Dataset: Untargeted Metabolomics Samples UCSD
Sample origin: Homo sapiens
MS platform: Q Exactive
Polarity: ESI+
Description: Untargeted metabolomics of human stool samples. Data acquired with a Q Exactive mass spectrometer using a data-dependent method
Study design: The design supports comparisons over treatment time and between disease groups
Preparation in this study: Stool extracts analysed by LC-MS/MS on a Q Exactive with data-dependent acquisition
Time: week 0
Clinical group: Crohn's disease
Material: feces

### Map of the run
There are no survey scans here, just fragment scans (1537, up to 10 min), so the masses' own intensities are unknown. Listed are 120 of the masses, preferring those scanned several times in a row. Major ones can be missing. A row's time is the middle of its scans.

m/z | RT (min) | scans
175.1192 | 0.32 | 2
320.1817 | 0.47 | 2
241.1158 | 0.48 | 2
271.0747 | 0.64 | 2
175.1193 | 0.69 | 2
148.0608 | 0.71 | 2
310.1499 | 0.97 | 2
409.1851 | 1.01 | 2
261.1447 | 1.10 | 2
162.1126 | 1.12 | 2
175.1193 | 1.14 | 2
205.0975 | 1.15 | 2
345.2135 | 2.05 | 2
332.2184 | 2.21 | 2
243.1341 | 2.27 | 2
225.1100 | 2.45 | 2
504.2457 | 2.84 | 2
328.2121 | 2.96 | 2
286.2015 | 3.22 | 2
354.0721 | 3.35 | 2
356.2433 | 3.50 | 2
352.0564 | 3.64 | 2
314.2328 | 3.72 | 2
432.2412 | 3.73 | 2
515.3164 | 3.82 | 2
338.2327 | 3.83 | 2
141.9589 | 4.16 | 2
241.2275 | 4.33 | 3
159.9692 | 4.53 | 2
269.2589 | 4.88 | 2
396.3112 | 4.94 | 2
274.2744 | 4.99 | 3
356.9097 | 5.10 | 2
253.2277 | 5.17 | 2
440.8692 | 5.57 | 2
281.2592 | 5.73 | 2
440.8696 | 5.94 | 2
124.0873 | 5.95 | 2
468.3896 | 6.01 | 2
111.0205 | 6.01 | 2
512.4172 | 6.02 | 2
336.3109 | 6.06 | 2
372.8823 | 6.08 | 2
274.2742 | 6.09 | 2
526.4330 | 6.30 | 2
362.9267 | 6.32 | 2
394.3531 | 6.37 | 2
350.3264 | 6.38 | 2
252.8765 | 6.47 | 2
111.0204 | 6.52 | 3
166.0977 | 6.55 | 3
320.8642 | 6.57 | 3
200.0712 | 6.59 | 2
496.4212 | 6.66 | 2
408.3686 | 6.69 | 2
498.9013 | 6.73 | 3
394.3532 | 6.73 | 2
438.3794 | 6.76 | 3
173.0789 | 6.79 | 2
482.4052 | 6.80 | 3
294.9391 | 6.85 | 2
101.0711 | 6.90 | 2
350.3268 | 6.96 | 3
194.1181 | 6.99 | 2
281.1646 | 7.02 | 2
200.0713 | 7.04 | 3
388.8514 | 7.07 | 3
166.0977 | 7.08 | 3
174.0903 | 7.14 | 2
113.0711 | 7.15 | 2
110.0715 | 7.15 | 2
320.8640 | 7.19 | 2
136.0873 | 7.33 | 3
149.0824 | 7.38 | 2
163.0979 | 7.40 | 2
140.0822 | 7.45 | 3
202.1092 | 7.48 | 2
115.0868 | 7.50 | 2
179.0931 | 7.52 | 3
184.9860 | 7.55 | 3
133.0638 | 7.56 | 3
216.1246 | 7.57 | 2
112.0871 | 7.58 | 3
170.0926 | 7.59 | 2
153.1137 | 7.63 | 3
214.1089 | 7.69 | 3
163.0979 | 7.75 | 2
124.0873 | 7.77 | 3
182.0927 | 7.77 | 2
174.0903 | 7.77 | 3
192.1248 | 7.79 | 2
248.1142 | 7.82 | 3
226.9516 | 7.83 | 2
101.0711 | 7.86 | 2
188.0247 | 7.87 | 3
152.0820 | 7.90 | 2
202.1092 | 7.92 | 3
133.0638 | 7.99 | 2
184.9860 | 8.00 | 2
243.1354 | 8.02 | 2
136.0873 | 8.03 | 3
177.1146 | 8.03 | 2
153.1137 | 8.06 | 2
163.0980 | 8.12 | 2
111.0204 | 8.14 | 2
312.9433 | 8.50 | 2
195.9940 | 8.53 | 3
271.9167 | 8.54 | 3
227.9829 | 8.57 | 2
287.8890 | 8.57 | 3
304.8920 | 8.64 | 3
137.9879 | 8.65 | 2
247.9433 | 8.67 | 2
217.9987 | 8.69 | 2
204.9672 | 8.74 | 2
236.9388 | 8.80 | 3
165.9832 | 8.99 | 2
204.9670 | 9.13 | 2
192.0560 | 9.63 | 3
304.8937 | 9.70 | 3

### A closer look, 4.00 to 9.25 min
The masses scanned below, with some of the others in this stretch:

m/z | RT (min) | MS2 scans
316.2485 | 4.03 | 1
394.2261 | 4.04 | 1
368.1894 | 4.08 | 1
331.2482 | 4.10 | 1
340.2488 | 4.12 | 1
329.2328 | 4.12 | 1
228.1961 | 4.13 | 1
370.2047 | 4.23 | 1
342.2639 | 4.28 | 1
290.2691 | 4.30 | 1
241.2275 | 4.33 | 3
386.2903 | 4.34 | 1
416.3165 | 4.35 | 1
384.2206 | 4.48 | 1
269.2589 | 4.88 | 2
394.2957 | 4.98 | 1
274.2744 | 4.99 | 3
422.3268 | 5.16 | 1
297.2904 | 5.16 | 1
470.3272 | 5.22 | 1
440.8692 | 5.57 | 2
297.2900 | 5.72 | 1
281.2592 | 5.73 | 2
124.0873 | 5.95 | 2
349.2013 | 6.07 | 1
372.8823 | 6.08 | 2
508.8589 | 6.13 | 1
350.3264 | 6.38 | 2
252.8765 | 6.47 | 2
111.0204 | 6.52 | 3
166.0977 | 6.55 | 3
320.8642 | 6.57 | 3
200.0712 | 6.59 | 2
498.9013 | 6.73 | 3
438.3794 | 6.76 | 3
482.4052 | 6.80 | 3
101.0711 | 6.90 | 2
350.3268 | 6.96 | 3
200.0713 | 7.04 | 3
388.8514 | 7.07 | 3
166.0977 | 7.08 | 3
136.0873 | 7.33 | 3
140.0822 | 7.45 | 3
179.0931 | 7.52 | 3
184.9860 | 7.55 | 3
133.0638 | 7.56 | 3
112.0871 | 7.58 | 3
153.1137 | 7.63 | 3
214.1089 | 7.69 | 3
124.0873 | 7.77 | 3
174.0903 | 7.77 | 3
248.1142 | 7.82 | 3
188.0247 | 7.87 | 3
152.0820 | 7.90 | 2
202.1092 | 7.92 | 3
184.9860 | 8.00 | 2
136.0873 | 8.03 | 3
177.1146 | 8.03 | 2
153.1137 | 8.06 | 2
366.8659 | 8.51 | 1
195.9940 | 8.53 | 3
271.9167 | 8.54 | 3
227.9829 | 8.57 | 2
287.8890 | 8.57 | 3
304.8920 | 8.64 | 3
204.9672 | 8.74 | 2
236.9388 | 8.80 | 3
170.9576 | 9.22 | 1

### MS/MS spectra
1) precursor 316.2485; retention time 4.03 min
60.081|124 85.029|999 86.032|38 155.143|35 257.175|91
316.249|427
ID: CAR 10:0, C17H33NO4, [M+H]+ (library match). Class: acylcarnitine.
Annotated peaks: 316.249: C17H34NO4+ precursor; 257.175: C14H25O4+ (C3H9N lost); 155.143: C10H19O+; 85.029: C4H5O2+; 60.081: C3H10N+

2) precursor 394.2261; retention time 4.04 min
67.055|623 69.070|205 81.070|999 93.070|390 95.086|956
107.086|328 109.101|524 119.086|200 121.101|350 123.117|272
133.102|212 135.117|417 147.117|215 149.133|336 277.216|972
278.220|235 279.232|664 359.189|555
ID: C18H36NO6S+; most likely C18H32O6S as [M+NH4]+. No structure assigned. Estimated probability 0.91. Class: Fatty Acyls.
Annotated peaks: 359.189: C18H31O5S+ (H2O + NH3 lost); 149.133: C11H17+; 147.117: C11H15+; 135.117: C10H15+; 133.102: C10H13+; 123.117: C9H15+; 121.101: C9H13+; 119.086: C9H11+; 109.101: C8H13+; 107.086: C8H11+; 95.086: C7H11+; 93.070: C7H9+; 81.070: C6H9+; 69.070: C5H9+; 67.055: C5H7+

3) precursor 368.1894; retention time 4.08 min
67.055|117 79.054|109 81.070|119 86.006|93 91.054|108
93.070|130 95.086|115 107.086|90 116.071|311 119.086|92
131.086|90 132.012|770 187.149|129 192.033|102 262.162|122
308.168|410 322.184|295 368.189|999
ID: C19H30NO4S+; most likely C19H29NO4S as [M+H]+. No structure assigned. Estimated probability 0.91.
Annotated peaks: 368.189: C19H30NO4S+ precursor; 322.184: C18H28NO2S+ (CH2O2 lost); 308.168: C17H26NO2S+ (C2H4O2 lost); 262.162: C16H24NS+; 192.033: C6H10NO4S+; 187.149: C14H19+; 132.012: C4H6NO2S+; 131.086: C10H11+; 119.086: C9H11+; 116.071: C5H10NO2+; 107.086: C8H11+; 95.086: C7H11+; 93.070: C7H9+; 91.054: C7H7+; 86.006: C3H4NS+; 81.070: C6H9+; 79.054: C6H7+; 67.055: C5H7+

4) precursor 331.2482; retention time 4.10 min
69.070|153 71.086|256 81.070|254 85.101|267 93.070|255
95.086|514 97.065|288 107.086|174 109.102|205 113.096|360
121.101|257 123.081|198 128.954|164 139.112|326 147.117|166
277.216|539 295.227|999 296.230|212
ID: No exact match. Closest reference: FA 18:1;O2 ([M+H]+ 315.2530), shifted by +15.9949 (+O). Likely C18H34O5, observed as [M+H]+. The link is tentative.
Annotated peaks: 295.227: C18H31O3+ (2 H2O lost); 277.216: C18H29O2+ (3 H2O lost); 147.117: C11H15+; 139.112: C9H15O+; 123.081: C8H11O+; 121.101: C9H13+; 113.096: C7H13O+; 109.102: C8H13+; 107.086: C8H11+; 97.065: C6H9O+; 95.086: C7H11+; 93.070: C7H9+; 85.101: C6H13+; 81.070: C6H9+; 71.086: C5H11+; 69.070: C5H9+

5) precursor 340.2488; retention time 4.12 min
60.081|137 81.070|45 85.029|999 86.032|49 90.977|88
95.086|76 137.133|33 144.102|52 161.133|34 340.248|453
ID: acylcarnitine; CAR 12:2; C19H33NO4; [M+H]+. The chain is known only by its carbons and double bonds.
Annotated peaks: 340.248: C19H34NO4+ precursor; 144.102: C7H14NO2+; 95.086: C7H11+; 85.029: C4H5O2+; 81.070: C6H9+; 60.081: C3H10N+

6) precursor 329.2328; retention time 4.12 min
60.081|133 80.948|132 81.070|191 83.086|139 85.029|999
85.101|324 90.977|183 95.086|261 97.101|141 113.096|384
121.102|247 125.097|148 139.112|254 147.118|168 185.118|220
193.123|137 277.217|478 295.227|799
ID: Composition C18H33O5+; not identified further. Another ion of the same compound would help confirm this. Estimated probability 0.92.
Annotated peaks: 185.118: C10H17O3+; 147.118: C11H15+; 139.112: C9H15O+; 125.097: C8H13O+; 121.102: C9H13+; 113.096: C7H13O+; 97.101: C7H13+; 95.086: C7H11+; 85.101: C6H13+; 85.029: C4H5O2+; 83.086: C6H11+; 81.070: C6H9+

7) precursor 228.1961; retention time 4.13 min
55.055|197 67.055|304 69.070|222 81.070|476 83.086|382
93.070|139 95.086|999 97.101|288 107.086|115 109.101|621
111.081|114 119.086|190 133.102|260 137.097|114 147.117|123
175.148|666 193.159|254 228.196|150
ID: Composition C13H26NO2+; not identified further. Estimated probability 1.00. Class: Fatty Acyls.
Annotated peaks: 228.196: C13H26NO2+ precursor; 193.159: C13H21O+ (H2O + NH3 lost); 175.148: C13H19+ (2 H2O + NH3 lost); 147.117: C11H15+; 133.102: C10H13+; 119.086: C9H11+; 111.081: C7H11O+; 109.101: C8H13+; 107.086: C8H11+; 97.101: C7H13+; 95.086: C7H11+; 93.070: C7H9+; 83.086: C6H11+; 81.070: C6H9+; 69.070: C5H9+; 67.055: C5H7+; 55.055: C4H7+

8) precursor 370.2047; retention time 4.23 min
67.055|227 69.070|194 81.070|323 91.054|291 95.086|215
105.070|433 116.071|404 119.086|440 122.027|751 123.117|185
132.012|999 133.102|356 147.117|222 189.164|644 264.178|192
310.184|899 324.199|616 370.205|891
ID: C19H32NO4S+; most likely C19H31NO4S as [M+H]+. No structure assigned. Estimated probability 0.93. Class: Carboxylic acids and derivatives.
Annotated peaks: 370.205: C19H32NO4S+ precursor; 324.199: C18H30NO2S+ (CH2O2 lost); 310.184: C17H28NO2S+ (C2H4O2 lost); 264.178: C16H26NS+; 189.164: C14H21+; 147.117: C11H15+; 133.102: C10H13+; 132.012: C4H6NO2S+; 123.117: C9H15+; 122.027: C3H8NO2S+; 119.086: C9H11+; 116.071: C5H10NO2+; 105.070: C8H9+; 95.086: C7H11+; 91.054: C7H7+; 81.070: C6H9+; 69.070: C5H9+; 67.055: C5H7+

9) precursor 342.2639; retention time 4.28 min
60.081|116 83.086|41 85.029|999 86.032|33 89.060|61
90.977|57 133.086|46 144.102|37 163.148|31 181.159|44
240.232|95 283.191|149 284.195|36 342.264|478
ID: Lipid: CAR 12:1 (C19H35NO4, [M+H]+).
Annotated peaks: 342.264: C19H36NO4+ precursor; 283.191: C16H27O4+ (C3H9N lost); 240.232: C15H30NO+; 181.159: C12H21O+; 85.029: C4H5O2+; 83.086: C6H11+; 60.081: C3H10N+

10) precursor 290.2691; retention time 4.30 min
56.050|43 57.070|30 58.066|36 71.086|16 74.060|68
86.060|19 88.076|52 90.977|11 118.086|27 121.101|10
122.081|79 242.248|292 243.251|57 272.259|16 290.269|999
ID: C16H36NO3+; most likely C16H35NO3 as [M+H]+. No structure assigned. Estimated probability 0.90. Class: Organonitrogen compounds.
Annotated peaks: 290.269: C16H36NO3+ precursor; 272.259: C16H34NO2+ (H2O lost); 242.248: C15H32NO+ (CH4O2 lost); 122.081: C4H12NO3+; 118.086: C5H12NO2+; 88.076: C4H10NO+; 86.060: C4H8NO+; 74.060: C3H8NO+; 71.086: C5H11+; 58.066: C3H8N+; 57.070: C4H9+; 56.050: C3H6N+
Structure candidates for C16H35NO3 [M+H]+, most likely first: N,N-bis(2-hydroxyethyl)dodecan-1-amine oxide, CCCCCCCCCCCC[N+]([O-])(CCO)CCO 0.49; none of these 0.51

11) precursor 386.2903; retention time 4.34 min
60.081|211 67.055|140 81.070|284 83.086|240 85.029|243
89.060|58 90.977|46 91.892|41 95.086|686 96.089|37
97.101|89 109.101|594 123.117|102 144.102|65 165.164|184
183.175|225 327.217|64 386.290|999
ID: Composition C21H40NO5+; not identified further. Estimated probability 1.00.
Annotated peaks: 386.290: C21H40NO5+ precursor; 327.217: C18H31O5+ (C3H9N lost); 183.175: C12H23O+; 165.164: C12H21+; 144.102: C7H14NO2+; 123.117: C9H15+; 109.101: C8H13+; 97.101: C7H13+; 95.086: C7H11+; 85.029: C4H5O2+; 83.086: C6H11+; 81.070: C6H9+; 67.055: C5H7+; 60.081: C3H10N+

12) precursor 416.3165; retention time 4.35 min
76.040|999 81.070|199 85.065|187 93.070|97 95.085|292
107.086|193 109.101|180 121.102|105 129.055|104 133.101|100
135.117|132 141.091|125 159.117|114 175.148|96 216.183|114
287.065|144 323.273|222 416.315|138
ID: Composition C26H42NO3+; not identified further. Estimated probability 1.00. Class: Steroids and steroid derivatives.
Annotated peaks: 416.315: C26H42NO3+ precursor; 323.273: C24H35+ (C2H7NO3 lost); 175.148: C13H19+; 159.117: C12H15+; 141.091: C8H13O2+; 135.117: C10H15+; 133.101: C10H13+; 129.055: C6H9O3+; 121.102: C9H13+; 109.101: C8H13+; 107.086: C8H11+; 95.085: C7H11+; 93.070: C7H9+; 85.065: C5H9O+; 81.070: C6H9+; 76.040: C2H6NO2+

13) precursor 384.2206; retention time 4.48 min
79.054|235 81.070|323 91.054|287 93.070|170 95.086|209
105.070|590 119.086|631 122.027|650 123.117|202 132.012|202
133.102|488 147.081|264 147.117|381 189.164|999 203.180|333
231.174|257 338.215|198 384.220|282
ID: C20H34NO4S+; most likely C20H33NO4S as [M+H]+. No structure assigned. Estimated probability 0.72.
Annotated peaks: 384.220: C20H34NO4S+ precursor; 338.215: C19H32NO2S+ (CH2O2 lost); 231.174: C16H23O+; 203.180: C15H23+; 189.164: C14H21+; 147.117: C11H15+; 147.081: C10H11O+; 133.102: C10H13+; 132.012: C4H6NO2S+; 123.117: C9H15+; 122.027: C3H8NO2S+; 119.086: C9H11+; 105.070: C8H9+; 95.086: C7H11+; 93.070: C7H9+; 91.054: C7H7+; 81.070: C6H9+; 79.054: C6H7+

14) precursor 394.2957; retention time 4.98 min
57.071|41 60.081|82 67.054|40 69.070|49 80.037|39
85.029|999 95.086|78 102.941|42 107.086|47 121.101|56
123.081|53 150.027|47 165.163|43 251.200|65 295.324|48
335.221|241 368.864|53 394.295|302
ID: Fragments are those of a acylcarnitine. Mass fits CAR 16:3, C23H39NO4, as [M+H]+.
Annotated peaks: 394.295: C23H40NO4+ precursor; 251.200: C16H27O2+; 123.081: C8H11O+; 121.101: C9H13+; 107.086: C8H11+; 95.086: C7H11+; 85.029: C4H5O2+; 69.070: C5H9+; 67.054: C5H7+; 60.081: C3H10N+; 57.071: C4H9+

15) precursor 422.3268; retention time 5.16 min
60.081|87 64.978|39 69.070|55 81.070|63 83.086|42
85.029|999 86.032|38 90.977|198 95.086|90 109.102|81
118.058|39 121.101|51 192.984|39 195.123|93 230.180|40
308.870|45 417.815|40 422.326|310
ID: Composition C25H44NO4+; not identified further. Estimated probability 1.00. Class: Fatty Acyls.
Annotated peaks: 422.326: C25H44NO4+ precursor; 121.101: C9H13+; 109.102: C8H13+; 95.086: C7H11+; 85.029: C4H5O2+; 83.086: C6H11+; 81.070: C6H9+; 69.070: C5H9+; 60.081: C3H10N+

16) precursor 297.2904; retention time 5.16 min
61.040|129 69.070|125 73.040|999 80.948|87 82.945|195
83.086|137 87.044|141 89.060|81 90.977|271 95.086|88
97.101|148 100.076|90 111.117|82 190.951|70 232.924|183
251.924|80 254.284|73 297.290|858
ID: C18H37N2O+; most likely C18H36N2O as [M+H]+. No structure assigned. Estimated probability 0.90.
Annotated peaks: 297.290: C18H37N2O+ precursor; 254.284: C17H36N+ (HNCO lost); 111.117: C8H15+; 100.076: C5H10NO+; 97.101: C7H13+; 95.086: C7H11+; 83.086: C6H11+; 73.040: C2H5N2O+; 69.070: C5H9+
Structure candidates for C18H36N2O [M+H]+, most likely first: [(Z)-heptadec-8-enyl]urea, CCCCCCCCC=CCCCCCCCNC(N)=O 0.51; none of these 0.49

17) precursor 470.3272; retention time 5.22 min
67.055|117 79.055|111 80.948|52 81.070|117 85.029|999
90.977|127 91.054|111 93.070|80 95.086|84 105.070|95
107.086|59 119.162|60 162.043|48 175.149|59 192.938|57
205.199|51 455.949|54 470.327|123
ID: Composition C29H44NO4+; not identified further. Estimated probability 0.94. Class: Fatty Acyls.
Annotated peaks: 470.327: C29H44NO4+ precursor; 175.149: C13H19+; 107.086: C8H11+; 105.070: C8H9+; 95.086: C7H11+; 93.070: C7H9+; 91.054: C7H7+; 85.029: C4H5O2+; 81.070: C6H9+; 79.055: C6H7+; 67.055: C5H7+

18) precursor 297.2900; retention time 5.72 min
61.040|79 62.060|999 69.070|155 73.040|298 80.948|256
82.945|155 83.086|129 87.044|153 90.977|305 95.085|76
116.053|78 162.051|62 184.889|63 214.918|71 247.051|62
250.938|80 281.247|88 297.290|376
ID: Small ions: 95.085 C7H11+, 87.044 C4H7O2+, 83.086 C6H11+, 73.040 C2H5N2O+, 69.070 C5H9+, 62.060 C2H8NO+.

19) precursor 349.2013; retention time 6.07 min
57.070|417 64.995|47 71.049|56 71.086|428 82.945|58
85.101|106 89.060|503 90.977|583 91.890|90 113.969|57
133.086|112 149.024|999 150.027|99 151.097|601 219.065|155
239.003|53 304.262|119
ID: C20H29O5+; most likely C20H28O5 as [M+H]+. No structure assigned. Estimated probability 0.98. Class: Benzene and substituted derivatives.
Annotated peaks: 219.065: C12H11O4+; 151.097: C6H15O4+; 149.024: C8H5O3+; 85.101: C6H13+; 71.086: C5H11+; 71.049: C4H7O+; 57.070: C4H9+

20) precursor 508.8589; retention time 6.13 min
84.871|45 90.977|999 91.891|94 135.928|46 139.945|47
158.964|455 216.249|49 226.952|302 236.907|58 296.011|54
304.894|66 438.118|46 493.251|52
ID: Likely inorganic or metal-containing ion. Estimated probability 0.80.

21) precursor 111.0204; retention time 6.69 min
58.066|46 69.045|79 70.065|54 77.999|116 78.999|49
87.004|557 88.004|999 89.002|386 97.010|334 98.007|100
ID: No confident match or formula.

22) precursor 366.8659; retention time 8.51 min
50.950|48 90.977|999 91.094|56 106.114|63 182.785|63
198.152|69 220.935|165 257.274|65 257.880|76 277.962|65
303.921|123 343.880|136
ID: Likely inorganic or metal-containing ion. Estimated probability 0.80.

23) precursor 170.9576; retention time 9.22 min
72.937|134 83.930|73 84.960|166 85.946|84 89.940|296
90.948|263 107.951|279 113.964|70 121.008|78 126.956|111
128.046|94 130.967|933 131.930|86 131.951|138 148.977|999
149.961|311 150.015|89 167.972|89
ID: Likely inorganic or metal-containing ion. Estimated probability 0.80.

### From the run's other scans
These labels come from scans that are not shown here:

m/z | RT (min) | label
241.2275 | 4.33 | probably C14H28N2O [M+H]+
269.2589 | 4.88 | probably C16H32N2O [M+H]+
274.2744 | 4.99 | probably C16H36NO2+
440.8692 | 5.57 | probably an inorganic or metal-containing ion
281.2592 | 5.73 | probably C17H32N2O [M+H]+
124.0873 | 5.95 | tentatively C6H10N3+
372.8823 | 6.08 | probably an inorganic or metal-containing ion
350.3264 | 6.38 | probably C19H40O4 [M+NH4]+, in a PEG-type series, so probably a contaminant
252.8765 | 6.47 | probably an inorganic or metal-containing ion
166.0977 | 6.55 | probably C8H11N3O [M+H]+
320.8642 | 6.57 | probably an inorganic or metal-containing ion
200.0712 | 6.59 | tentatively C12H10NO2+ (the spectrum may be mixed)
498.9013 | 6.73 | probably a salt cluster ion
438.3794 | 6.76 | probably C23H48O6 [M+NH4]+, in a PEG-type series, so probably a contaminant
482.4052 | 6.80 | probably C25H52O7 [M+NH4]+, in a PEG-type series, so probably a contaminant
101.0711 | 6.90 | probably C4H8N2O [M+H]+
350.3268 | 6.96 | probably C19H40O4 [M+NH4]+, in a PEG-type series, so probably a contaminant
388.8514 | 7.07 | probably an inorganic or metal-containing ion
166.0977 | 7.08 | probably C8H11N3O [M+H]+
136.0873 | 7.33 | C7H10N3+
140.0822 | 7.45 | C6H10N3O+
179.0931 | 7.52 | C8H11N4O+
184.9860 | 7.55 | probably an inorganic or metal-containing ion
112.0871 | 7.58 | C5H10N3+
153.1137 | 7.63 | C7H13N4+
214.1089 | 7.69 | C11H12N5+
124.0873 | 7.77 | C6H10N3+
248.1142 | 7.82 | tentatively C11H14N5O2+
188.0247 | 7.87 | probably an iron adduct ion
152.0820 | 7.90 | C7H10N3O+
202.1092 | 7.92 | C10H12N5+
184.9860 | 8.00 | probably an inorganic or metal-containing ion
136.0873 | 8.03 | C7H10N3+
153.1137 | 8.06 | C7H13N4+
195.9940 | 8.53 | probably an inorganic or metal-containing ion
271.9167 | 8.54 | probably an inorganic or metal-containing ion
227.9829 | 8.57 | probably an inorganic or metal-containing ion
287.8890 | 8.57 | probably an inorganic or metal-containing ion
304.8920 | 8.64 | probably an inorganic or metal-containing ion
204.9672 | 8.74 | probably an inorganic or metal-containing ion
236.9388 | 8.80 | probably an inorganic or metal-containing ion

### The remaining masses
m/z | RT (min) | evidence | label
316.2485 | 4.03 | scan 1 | putatively CAR 10:0, C17H33NO4 [M+H]+
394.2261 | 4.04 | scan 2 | probably C18H32O6S [M+NH4]+
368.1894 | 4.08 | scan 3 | probably C19H29NO4S [M+H]+
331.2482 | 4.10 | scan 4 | probably C18H34O5 [M+H]+
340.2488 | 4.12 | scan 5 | CAR 12:2, C19H33NO4 [M+H]+
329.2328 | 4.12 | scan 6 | probably C18H33O5+
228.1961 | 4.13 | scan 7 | C13H26NO2+
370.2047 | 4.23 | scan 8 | probably C19H31NO4S [M+H]+
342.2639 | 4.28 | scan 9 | CAR 12:1, C19H35NO4 [M+H]+
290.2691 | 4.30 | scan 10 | probably C16H35NO3 [M+H]+
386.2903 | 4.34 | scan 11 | C21H40NO5+
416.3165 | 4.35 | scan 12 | C26H42NO3+
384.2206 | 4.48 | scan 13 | probably C20H33NO4S [M+H]+
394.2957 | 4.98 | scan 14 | CAR 16:3, C23H39NO4 [M+H]+
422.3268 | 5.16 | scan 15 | C25H44NO4+
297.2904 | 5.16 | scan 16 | probably C18H36N2O [M+H]+
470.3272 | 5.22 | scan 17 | C29H44NO4+
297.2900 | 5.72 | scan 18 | not assigned
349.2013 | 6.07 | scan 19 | probably C20H28O5 [M+H]+
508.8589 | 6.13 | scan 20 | probably an inorganic or metal-containing ion
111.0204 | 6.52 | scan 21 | not assigned
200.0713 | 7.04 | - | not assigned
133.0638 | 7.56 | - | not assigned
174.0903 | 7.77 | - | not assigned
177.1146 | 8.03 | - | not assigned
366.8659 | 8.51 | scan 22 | probably an inorganic or metal-containing ion
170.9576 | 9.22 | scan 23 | probably an inorganic or metal-containing ion